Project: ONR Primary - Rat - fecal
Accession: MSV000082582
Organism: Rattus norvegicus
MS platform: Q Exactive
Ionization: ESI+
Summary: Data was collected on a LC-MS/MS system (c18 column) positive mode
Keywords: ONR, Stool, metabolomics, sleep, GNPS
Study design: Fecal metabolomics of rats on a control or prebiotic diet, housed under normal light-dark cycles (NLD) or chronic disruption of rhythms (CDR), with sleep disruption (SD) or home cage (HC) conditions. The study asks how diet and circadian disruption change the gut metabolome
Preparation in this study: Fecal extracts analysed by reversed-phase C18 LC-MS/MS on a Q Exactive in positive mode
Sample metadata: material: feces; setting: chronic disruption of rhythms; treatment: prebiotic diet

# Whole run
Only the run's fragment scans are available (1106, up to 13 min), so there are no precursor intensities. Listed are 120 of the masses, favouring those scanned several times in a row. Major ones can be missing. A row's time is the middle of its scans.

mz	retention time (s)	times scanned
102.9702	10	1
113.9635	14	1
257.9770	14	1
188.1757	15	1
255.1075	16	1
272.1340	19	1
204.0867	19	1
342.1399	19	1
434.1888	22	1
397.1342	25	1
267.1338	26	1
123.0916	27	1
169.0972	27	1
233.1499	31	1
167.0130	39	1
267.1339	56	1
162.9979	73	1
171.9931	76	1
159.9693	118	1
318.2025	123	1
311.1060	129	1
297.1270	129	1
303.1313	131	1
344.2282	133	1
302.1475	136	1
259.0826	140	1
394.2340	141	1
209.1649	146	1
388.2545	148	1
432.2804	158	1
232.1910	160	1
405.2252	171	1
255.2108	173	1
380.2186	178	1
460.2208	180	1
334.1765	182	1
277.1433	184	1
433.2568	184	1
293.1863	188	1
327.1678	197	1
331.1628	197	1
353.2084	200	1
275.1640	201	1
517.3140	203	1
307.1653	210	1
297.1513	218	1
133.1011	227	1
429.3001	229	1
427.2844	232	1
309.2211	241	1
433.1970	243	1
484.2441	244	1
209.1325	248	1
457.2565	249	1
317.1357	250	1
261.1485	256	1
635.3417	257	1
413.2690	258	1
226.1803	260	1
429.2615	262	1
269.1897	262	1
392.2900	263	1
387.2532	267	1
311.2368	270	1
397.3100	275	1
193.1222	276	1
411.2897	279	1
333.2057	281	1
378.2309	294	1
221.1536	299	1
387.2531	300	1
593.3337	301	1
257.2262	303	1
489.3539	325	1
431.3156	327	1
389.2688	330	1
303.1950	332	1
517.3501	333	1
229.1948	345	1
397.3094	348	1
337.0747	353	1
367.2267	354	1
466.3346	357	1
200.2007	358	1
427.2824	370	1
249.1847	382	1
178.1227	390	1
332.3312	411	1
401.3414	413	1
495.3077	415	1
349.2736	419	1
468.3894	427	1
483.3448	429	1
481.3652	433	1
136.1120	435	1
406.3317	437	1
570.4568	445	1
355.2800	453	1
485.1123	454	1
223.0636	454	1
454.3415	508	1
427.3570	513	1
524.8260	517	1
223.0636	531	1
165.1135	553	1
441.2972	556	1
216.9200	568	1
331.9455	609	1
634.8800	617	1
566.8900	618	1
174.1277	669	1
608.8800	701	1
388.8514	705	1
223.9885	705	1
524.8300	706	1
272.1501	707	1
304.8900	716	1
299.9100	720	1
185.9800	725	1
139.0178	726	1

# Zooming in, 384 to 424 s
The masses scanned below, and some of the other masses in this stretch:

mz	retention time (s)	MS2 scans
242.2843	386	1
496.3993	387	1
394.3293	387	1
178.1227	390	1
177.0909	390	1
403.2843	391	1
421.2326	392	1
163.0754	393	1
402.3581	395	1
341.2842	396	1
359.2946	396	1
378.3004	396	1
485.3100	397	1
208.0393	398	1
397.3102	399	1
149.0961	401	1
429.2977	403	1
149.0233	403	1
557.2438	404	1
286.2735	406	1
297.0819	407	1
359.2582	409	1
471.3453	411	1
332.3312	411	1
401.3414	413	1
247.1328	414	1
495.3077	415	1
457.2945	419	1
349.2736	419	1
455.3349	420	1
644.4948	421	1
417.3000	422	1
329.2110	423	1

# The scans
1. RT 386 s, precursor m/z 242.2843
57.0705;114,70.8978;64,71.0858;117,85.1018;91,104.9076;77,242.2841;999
Assigned ions: 85.1018 C6H13+, 71.0858 C5H11+, 57.0705 C4H9+. Ion formula C16H36N+; adduct and structure open. Class: Organonitrogen compounds.

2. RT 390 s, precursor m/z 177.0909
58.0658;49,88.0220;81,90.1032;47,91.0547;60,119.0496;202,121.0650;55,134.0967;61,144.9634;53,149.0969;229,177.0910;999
Assigned product ions: 149.0969 C10H13O+, 121.0650 C8H9O+, 119.0496 C8H7O+, 91.0547 C7H7+. Ion formula C11H13O2+; adduct and structure open.

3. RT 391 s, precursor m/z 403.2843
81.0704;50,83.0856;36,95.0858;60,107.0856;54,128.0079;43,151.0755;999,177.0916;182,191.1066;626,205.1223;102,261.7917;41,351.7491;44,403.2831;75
Ion formula C25H39O4+; adduct and structure open.

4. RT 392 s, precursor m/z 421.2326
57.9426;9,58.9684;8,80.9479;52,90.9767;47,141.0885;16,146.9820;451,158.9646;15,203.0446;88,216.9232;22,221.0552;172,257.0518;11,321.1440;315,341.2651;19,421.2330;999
Peaks explained: 321.1440 C12H27NaO6P+, 221.0552 C6H15NaO5P+, 146.9820 C2H5NaO4P+. C18H39NaO7P+; most likely C18H39O7P as [M+Na]+. No structure assigned. Class: Organic phosphoric acids and derivatives.
Candidates for C18H39O7P [M+Na]+, with the chance of each: Tri(butoxyethyl)phosphate, CCCCOCCOP(=O)(OCCOCCCC)OCCOCCCC (17%); none of these (83%)

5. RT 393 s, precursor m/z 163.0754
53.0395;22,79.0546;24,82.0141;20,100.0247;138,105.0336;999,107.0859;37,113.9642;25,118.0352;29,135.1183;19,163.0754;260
Ion formula C10H11O2+; adduct and structure open.

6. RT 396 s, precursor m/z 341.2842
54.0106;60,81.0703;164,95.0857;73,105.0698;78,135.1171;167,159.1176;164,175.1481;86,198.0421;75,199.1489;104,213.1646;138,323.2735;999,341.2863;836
Assigned product ions: 323.2735 C24H35+, 213.1646 C16H21+, 199.1489 C15H19+, 159.1176 C12H15+, 135.1171 C10H15+, 81.0703 C6H9+. Ion formula C24H37O+; adduct and structure open.

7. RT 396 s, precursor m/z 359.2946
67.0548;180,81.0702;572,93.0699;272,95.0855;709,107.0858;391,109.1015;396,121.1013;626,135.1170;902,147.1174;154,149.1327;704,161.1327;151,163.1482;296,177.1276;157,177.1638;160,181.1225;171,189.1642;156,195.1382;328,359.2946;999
Neutral formula C24H40O3 ([M+H-H2O]+); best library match Lithocholic acid, SMILES CC(CCC(=O)O)C1CCC2C3CCC4CC(O)CCC4(C)C3CCC12C. Compound class: Lipids and lipid-like molecules > Steroids and steroid derivatives.

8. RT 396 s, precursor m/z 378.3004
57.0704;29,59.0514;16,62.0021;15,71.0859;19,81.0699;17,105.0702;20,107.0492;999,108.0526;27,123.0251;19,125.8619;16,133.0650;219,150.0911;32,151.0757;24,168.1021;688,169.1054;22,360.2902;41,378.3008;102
Ion formula C23H40NO3+; adduct and structure open. Class: Benzene and substituted derivatives.

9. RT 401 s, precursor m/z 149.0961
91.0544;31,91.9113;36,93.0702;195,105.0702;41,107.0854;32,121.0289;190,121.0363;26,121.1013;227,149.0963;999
Fragment formulas: 121.1013 C9H13+, 105.0702 C8H9+, 93.0702 C7H9+. Ion formula C10H13O+; adduct and structure open.
Candidates for C10H12O [M+H]+, with the chance of each: Mesitaldehyde, Cc1cc(C)c(C=O)c(C)c1 (9%); Cuminaldehyde, CC(C)c1ccc(C=O)cc1 (3%); 2,4,5-trimethylbenzaldehyde, Cc1cc(C)c(C=O)cc1C (3%); none of these (85%)

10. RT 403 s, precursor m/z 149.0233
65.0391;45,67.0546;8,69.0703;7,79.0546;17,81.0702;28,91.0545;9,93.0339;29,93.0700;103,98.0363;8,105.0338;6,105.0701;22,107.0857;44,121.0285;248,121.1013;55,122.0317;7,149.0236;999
Ion formula C8H5O3+; adduct and structure open.

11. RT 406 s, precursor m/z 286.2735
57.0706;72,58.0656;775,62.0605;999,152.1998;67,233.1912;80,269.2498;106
Assigned ions: 62.0605 C2H8NO+, 58.0656 C3H8N+, 57.0706 C4H9+. Lipid: NAE 15:0 (C17H35NO2, [M+H]+).

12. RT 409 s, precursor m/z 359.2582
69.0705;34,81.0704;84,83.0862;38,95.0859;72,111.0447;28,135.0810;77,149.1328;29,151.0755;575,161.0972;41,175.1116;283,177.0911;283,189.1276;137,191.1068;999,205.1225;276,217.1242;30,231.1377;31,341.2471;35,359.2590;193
Assigned ions: 191.1068 C12H15O2+, 151.0755 C9H11O2+. Ion formula C23H35O3+; adduct and structure open.

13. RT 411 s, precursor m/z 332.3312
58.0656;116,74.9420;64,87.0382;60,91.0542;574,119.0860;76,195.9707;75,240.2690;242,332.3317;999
Fragment formulas: 240.2690 C16H34N+, 91.0542 C7H7+, 58.0656 C3H8N+. Ion formula C23H42N+; adduct and structure open. Class: Benzene and substituted derivatives.

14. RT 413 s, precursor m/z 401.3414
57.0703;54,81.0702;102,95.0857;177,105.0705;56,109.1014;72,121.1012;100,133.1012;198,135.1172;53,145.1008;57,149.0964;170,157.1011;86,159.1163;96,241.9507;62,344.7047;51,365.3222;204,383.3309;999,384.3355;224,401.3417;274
Ion formula C27H45O2+; adduct and structure open. Class: Steroids and steroid derivatives.

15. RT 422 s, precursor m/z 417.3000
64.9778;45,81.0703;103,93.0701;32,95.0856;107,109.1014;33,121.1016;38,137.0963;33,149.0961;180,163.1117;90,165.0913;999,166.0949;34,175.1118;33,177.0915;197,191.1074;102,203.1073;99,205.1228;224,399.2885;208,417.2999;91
Ion formula C26H41O4+; adduct and structure open. Class: Prenol lipids.

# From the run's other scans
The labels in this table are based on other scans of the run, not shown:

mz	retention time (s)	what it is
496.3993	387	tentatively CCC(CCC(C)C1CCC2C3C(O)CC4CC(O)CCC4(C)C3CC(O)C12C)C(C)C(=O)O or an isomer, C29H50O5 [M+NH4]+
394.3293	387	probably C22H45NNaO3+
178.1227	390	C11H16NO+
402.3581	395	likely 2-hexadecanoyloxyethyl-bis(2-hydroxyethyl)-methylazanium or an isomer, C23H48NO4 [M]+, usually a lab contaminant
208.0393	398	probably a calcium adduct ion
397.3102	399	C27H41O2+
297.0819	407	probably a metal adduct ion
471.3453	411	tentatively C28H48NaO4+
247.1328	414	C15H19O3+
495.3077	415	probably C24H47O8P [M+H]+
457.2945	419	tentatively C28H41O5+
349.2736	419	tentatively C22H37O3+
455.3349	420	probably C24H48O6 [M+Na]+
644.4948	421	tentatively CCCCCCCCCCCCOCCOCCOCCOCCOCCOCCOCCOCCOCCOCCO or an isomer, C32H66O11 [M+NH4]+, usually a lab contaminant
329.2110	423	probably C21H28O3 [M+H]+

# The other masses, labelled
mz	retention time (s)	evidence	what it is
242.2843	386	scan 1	C16H36N+
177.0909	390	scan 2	C11H13O2+
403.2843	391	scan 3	C25H39O4+
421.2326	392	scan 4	probably C18H39O7P [M+Na]+
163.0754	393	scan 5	C10H11O2+
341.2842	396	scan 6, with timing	probably [M+H-2H2O]+ of the molecule that gives 359.2946 (putatively Lithocholic acid)
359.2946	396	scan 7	putatively Lithocholic acid, C24H40O3 [M+H-H2O]+
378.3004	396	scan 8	C23H40NO3+
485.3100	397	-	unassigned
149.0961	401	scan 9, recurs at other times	C10H13O+ (perhaps background, or a peak's tail)
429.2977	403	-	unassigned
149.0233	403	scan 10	C8H5O3+
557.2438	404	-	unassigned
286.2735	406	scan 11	NAE 15:0, C17H35NO2 [M+H]+
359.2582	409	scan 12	C23H35O3+
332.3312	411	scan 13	C23H42N+
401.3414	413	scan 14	C27H45O2+
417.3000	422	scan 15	C26H41O4+

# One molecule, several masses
- At 396 s, 2 masses probably come from one molecule, putatively Lithocholic acid (C24H40O3): 359.2946 [M+H-H2O]+ and 341.2842 [M+H-2H2O]+.